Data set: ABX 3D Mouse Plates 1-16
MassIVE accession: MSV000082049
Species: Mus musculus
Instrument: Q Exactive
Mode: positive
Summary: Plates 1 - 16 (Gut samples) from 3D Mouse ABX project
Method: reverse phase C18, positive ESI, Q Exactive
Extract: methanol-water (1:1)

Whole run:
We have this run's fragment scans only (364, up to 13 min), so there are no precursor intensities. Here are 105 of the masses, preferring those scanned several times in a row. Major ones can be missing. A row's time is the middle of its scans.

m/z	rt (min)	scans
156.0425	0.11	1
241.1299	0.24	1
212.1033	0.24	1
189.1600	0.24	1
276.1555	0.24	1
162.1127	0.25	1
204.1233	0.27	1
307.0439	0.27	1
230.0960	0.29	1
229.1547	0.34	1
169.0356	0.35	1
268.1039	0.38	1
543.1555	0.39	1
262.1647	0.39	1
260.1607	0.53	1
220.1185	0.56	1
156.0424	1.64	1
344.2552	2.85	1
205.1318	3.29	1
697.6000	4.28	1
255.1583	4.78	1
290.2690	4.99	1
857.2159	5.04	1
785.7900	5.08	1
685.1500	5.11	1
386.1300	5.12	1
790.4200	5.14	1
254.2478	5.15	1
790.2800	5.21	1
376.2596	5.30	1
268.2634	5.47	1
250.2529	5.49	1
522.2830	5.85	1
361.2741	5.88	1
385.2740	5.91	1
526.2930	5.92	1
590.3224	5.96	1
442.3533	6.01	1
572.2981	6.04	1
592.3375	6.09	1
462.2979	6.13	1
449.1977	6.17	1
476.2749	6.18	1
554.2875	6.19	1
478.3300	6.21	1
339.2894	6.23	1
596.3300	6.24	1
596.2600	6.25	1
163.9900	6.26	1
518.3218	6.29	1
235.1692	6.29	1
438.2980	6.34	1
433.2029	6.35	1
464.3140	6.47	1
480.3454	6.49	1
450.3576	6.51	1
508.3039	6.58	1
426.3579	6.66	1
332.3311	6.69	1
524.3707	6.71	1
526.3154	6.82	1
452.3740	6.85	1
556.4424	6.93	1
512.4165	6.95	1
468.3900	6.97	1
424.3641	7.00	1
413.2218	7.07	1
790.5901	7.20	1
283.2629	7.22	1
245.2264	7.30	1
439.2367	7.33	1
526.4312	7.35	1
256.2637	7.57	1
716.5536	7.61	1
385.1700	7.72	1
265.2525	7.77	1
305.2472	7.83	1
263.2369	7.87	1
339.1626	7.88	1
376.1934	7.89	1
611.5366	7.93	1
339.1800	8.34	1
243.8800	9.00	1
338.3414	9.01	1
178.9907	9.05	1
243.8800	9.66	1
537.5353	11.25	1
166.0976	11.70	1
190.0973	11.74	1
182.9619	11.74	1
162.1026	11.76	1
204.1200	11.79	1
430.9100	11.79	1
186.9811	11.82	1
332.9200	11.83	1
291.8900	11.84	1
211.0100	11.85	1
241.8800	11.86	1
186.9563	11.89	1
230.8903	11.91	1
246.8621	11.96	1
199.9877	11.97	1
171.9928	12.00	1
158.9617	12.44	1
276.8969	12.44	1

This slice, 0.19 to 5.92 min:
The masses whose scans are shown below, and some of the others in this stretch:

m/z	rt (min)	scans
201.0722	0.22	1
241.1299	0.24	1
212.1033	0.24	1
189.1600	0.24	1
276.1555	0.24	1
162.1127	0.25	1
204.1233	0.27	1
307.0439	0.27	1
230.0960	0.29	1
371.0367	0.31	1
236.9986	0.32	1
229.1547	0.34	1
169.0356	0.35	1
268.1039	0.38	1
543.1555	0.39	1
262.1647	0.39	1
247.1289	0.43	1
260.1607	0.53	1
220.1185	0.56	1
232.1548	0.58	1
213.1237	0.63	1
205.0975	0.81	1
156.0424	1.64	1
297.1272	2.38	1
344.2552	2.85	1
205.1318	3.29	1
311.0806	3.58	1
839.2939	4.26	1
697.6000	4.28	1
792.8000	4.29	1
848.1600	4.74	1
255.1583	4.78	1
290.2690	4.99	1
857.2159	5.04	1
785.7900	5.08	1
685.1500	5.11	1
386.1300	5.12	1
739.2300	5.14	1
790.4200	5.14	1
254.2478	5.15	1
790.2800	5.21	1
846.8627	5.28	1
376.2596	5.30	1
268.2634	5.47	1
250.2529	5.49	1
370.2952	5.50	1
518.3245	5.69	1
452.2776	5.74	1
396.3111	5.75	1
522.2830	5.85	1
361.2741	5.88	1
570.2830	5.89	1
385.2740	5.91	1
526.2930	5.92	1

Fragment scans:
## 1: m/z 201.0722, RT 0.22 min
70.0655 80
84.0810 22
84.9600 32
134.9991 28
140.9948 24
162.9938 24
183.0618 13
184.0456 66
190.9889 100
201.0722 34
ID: Mass differences fit NH3 to 184.0456, H2O to 183.0618.

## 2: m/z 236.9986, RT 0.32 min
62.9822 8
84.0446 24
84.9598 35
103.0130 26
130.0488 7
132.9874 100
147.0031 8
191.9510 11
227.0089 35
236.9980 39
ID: Not annotated.

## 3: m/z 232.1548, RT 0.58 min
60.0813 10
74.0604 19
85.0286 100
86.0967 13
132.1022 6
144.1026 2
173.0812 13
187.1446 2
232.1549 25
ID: Level 3: CAR 4:0 | C11H21NO4 | [M+H]+.
Peaks: 232.1549: C11H22NO4+ precursor; 173.0812: C8H13O4+ (C3H9N lost); 132.1022: C6H14NO2+; 86.0967: C5H12N+; 85.0286: C4H5O2+; 74.0604: C3H8NO+; 60.0813: C3H10N+

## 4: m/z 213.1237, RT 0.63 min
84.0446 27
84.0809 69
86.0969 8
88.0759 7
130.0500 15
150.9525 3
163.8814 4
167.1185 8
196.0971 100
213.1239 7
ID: Ion C10H17N2O3+, likely [M+H]+ of C10H16N2O3; structure open. Class: Carboxylic acids and derivatives.
Possible structures for C10H16N2O3 [M+H]+ (probability): C#CCCCNC(=O)CCC(N)C(=O)O (in silico) 18%; C#CC(CC)NC(=O)CCC(N)C(=O)O (in silico) 3%; not listed 79%
Peaks: 213.1239: C10H17N2O3+ precursor; 196.0971: C10H14NO3+ (NH3 lost); 167.1185: C9H15N2O+ (CH2O2 lost); 130.0500: C5H8NO3+ (C5H9N lost); 88.0759: C4H10NO+; 86.0969: C5H12N+; 84.0809: C5H10N+; 84.0446: C4H6NO+

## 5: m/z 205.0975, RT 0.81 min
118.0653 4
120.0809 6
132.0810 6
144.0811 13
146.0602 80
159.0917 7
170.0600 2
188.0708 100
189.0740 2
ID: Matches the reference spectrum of Tryptophan. Formula C11H12N2O2, ion [M+H]+, structure NC(Cc1c[nH]c2ccccc12)C(=O)O. The isomer O=C(O)CNCc1c[nH]c2ccccc12 fits about as well. Class: Organoheterocyclic compounds / Indoles and derivatives.
Peaks: 188.0708: C11H10NO2+ (NH3 lost); 170.0600: C11H8NO+ (H2O + NH3 lost); 159.0917: C10H11N2+ (CH2O2 lost); 146.0602: C9H8NO+ (C2H5NO lost); 144.0811: C10H10N+ (CH3NO2 lost); 132.0810: C9H10N+ (C2H3NO2 lost); 118.0653: C8H8N+ (C3H5NO2 lost)

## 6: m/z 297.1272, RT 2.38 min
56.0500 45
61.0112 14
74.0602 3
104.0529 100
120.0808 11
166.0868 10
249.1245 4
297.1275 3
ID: [M+H]+ of H-Met-Phe-OH (C14H20N2O3S); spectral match. CSCCC(N)C(=O)NC(Cc1ccccc1)C(=O)O. Class: Organic acids and derivatives / Carboxylic acids and derivatives.
Peaks: 297.1275: C14H21N2O3S+ precursor; 249.1245: C13H17N2O3+ (CH4S lost); 166.0868: C9H12NO2+ from *NC(Cc1ccccc1)C(=O)O; 120.0808: C8H10N+ phenylalanine immonium; 104.0529: C4H10NS+ from *C(N)CCSC; 74.0602: C3H8NO+; 61.0112: C2H5S+; 56.0500: C3H6N+

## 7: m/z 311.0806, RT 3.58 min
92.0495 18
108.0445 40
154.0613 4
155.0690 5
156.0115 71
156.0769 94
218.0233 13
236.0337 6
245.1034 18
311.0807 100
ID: Level 2: Sulfadimethoxine | C12H14N4O4S | [M+H]+ | COc1cc(NS(=O)(=O)c2ccc(N)cc2)nc(OC)n1 The isomer Sulfadoxine (COc1ncnc(NS(=O)(=O)c2ccc(N)cc2)c1OC) fits about as well. (Benzenoids > Benzene and substituted derivatives).
Peaks: 311.0807: C12H15N4O4S+ precursor; 245.1034: C12H13N4O2+ (H2O2S lost); 218.0233: C6H8N3O4S+ (C6H7N lost); 156.0769: C6H10N3O2+; 156.0115: C6H6NO2S+; 154.0613: C6H8N3O2+; 108.0445: C6H6NO+; 92.0495: C6H6N+

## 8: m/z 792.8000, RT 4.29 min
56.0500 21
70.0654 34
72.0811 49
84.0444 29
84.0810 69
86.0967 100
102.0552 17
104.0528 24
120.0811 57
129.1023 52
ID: Fragments with one fitting formula: 129.1023 C6H13N2O+, 120.0811 C8H10N+, 102.0552 C4H8NO2+, 86.0967 C5H12N+, 84.0810 C5H10N+, 84.0444 C4H6NO+, 72.0811 C4H10N+, 70.0654 C4H8N+, 56.0500 C3H6N+. Often a marker: 120.0811 (phenylalanine immonium), 86.0967 (leucine or isoleucine immonium), 84.0810 (lysine or pipecolate immonium); isomers are possible.

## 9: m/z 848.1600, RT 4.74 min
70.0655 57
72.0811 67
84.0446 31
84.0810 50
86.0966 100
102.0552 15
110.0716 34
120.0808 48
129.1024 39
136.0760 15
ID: Fragments with one fitting formula: 136.0760 C8H10NO+, 129.1024 C6H13N2O+, 120.0808 C8H10N+, 110.0716 C5H8N3+, 102.0552 C4H8NO2+, 86.0966 C5H12N+, 84.0810 C5H10N+, 84.0446 C4H6NO+, 72.0811 C4H10N+, 70.0655 C4H8N+. Often a marker: 136.0760 (tyrosine immonium), 120.0808 (phenylalanine immonium), 110.0716 (histidine immonium); isomers are possible.

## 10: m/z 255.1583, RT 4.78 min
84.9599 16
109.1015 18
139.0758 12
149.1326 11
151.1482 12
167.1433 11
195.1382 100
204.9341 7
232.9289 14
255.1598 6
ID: Ion C14H23O4+, likely [M+H]+ of C14H22O4; structure open.
Peaks: 255.1598: C14H23O4+ precursor; 195.1382: C12H19O2+ (C2H4O2 lost); 167.1433: C11H19O+ (C3H4O3 lost); 151.1482: C11H19+; 149.1326: C11H17+; 139.0758: C8H11O2+; 109.1015: C8H13+

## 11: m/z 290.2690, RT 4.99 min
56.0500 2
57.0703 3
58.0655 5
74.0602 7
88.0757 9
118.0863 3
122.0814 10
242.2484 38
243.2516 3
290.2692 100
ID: Ion C16H36NO3+, likely [M+H]+ of C16H35NO3; structure open. Class: Organonitrogen compounds.
Possible structures for C16H35NO3 [M+H]+ (probability): N,N-bis(2-hydroxyethyl)dodecan-1-amine oxide, CCCCCCCCCCCC[N+]([O-])(CCO)CCO 49%; not listed 51%
Peaks: 290.2692: C16H36NO3+ precursor; 242.2484: C15H32NO+ (CH4O2 lost); 122.0814: C4H12NO3+; 118.0863: C5H12NO2+; 88.0757: C4H10NO+; 74.0602: C3H8NO+; 58.0655: C3H8N+; 57.0703: C4H9+; 56.0500: C3H6N+

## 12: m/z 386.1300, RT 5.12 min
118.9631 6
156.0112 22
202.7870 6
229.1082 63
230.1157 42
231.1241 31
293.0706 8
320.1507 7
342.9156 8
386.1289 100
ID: Ion C18H20N5O3S+, likely [M+H]+ of C18H19N5O3S; structure open. Class: Benzene and substituted derivatives.
Possible structures for C18H19N5O3S [M+H]+ (probability): Nc1ccc(S(=O)(=O)Nc2nc3ccccc3nc2N2CCOCC2)cc1 11%; not listed 89%
Peaks: 386.1289: C18H20N5O3S+ precursor; 320.1507: C18H18N5O+ (H2O2S lost); 293.0706: C12H13N4O3S+ (C6H7N lost); 231.1241: C12H15N4O+; 230.1157: C12H14N4O+•; 229.1082: C12H13N4O+; 156.0112: C6H6NO2S+

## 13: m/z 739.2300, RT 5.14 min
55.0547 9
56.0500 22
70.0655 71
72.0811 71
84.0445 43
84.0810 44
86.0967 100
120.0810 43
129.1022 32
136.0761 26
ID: Fragments with one fitting formula: 136.0761 C8H10NO+, 129.1022 C6H13N2O+, 120.0810 C8H10N+, 86.0967 C5H12N+, 84.0810 C5H10N+, 84.0445 C4H6NO+, 72.0811 C4H10N+, 70.0655 C4H8N+, 56.0500 C3H6N+, 55.0547 C4H7+. Often a marker: 136.0761 (tyrosine immonium), 120.0810 (phenylalanine immonium), 86.0967 (leucine or isoleucine immonium); isomers are possible.

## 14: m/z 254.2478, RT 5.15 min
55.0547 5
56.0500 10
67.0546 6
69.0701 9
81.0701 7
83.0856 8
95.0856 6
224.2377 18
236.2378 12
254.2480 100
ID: Ion formula C16H32NO+; adduct and structure open.
Peaks: 254.2480: C16H32NO+ precursor; 236.2378: C16H30N+ (H2O lost); 224.2377: C15H30N+ (CH2O lost); 95.0856: C7H11+; 83.0856: C6H11+; 81.0701: C6H9+; 69.0701: C5H9+; 67.0546: C5H7+; 56.0500: C3H6N+; 55.0547: C4H7+

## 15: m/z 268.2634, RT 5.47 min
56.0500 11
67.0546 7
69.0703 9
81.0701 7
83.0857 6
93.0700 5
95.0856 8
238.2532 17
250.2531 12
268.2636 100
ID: Ion formula C17H34NO+; adduct and structure open.
Peaks: 268.2636: C17H34NO+ precursor; 250.2531: C17H32N+ (H2O lost); 238.2532: C16H32N+ (CH2O lost); 95.0856: C7H11+; 93.0700: C7H9+; 83.0857: C6H11+; 81.0701: C6H9+; 69.0703: C5H9+; 67.0546: C5H7+; 56.0500: C3H6N+

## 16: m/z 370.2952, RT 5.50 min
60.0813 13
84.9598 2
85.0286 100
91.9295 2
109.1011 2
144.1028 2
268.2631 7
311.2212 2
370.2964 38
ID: Lipid: CAR 14:1 (C21H39NO4, [M+H]+).
Peaks: 370.2964: C21H40NO4+ precursor; 268.2631: C17H34NO+; 85.0286: C4H5O2+; 60.0813: C3H10N+

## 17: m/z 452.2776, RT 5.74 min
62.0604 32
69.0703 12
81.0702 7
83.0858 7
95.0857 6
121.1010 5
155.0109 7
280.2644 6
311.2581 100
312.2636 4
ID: Level 3: LPE 16:1 | C21H42NO7P | [M+H]+.
Peaks: 311.2581: C19H35O3+; 280.2644: C18H34NO+; 155.0109: C3H8O5P+; 121.1010: C9H13+; 95.0857: C7H11+; 83.0858: C6H11+; 81.0702: C6H9+; 69.0703: C5H9+; 62.0604: C2H8NO+

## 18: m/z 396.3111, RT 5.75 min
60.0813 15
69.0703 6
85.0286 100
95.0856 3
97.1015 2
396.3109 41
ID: Ion formula C23H42NO4+; adduct and structure open. Class: Fatty Acyls.
Peaks: 396.3109: C23H42NO4+ precursor; 85.0286: C4H5O2+; 69.0703: C5H9+; 60.0813: C3H10N+

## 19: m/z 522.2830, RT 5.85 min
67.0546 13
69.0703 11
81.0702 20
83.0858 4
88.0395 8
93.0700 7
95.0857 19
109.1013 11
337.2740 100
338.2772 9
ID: Ion formula C24H45NO9P+; adduct and structure open. Class: Glycerophospholipids.
Peaks: 337.2740: C21H37O3+; 109.1013: C8H13+; 95.0857: C7H11+; 93.0700: C7H9+; 88.0395: C3H6NO2+; 83.0858: C6H11+; 81.0702: C6H9+; 69.0703: C5H9+; 67.0546: C5H7+

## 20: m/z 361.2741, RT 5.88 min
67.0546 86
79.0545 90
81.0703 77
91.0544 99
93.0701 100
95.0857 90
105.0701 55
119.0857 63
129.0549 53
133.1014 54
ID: Ion formula C23H37O3+; adduct and structure open.
Peaks: 133.1014: C10H13+; 129.0549: C6H9O3+; 119.0857: C9H11+; 105.0701: C8H9+; 95.0857: C7H11+; 93.0701: C7H9+; 91.0544: C7H7+; 81.0703: C6H9+; 79.0545: C6H7+; 67.0546: C5H7+

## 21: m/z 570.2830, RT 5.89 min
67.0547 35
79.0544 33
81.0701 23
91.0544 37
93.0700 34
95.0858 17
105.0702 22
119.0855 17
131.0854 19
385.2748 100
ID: Level 3: C28H44NO9P | [M+H]+ | LPS 22:6 or isomer. Compound class: lysophosphatidylserine.
Peaks: 385.2748: C25H37O3+; 131.0854: C10H11+; 119.0855: C9H11+; 105.0702: C8H9+; 95.0858: C7H11+; 93.0700: C7H9+; 91.0544: C7H7+

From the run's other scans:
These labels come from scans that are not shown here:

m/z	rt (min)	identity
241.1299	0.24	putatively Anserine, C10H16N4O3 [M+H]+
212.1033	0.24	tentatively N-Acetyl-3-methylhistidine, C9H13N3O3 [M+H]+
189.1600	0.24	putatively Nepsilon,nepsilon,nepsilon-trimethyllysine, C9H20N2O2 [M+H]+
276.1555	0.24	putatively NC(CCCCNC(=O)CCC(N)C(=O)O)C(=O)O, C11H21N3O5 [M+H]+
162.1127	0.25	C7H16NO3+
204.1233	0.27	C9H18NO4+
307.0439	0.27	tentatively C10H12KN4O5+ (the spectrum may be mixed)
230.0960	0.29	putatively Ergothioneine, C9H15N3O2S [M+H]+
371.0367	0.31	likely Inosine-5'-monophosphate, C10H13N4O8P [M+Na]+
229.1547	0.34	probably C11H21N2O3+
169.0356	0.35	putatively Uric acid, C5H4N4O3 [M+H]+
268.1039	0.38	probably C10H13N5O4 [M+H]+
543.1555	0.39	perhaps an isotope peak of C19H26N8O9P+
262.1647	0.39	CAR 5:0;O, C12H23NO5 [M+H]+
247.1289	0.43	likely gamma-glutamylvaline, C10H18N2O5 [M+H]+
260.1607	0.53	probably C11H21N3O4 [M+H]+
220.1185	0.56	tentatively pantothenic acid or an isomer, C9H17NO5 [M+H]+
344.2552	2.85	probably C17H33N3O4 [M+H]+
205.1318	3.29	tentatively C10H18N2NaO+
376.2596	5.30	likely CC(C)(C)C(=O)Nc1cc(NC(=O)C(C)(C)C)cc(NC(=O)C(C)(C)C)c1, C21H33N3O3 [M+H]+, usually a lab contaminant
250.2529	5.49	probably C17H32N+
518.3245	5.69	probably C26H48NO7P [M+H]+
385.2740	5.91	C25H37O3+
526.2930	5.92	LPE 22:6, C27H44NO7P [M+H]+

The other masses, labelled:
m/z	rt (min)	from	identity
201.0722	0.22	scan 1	not assigned
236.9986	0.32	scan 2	not assigned
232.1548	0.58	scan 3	CAR 4:0, C11H21NO4 [M+H]+
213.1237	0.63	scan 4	probably C10H16N2O3 [M+H]+
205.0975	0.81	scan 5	putatively Tryptophan or an isomer, C11H12N2O2 [M+H]+
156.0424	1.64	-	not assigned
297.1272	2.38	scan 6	putatively H-Met-Phe-OH, C14H20N2O3S [M+H]+
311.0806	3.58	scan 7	putatively Sulfadimethoxine or an isomer, C12H14N4O4S [M+H]+, often an added standard
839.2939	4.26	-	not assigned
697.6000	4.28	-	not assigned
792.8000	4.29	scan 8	not assigned
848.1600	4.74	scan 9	not assigned
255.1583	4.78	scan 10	probably C14H22O4 [M+H]+
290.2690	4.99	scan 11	probably C16H35NO3 [M+H]+
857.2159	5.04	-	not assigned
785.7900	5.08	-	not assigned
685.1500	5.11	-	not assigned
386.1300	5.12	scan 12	probably C18H19N5O3S [M+H]+
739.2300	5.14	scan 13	not assigned
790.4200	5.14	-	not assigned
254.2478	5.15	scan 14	C16H32NO+
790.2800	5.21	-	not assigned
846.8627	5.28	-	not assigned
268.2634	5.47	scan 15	C17H34NO+
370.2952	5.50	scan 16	CAR 14:1, C21H39NO4 [M+H]+
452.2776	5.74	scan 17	LPE 16:1, C21H42NO7P [M+H]+
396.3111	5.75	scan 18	C23H42NO4+
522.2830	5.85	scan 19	C24H45NO9P+
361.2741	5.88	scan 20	C23H37O3+
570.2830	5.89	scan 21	tentatively LPS 22:6 or an isomer, C28H44NO9P [M+H]+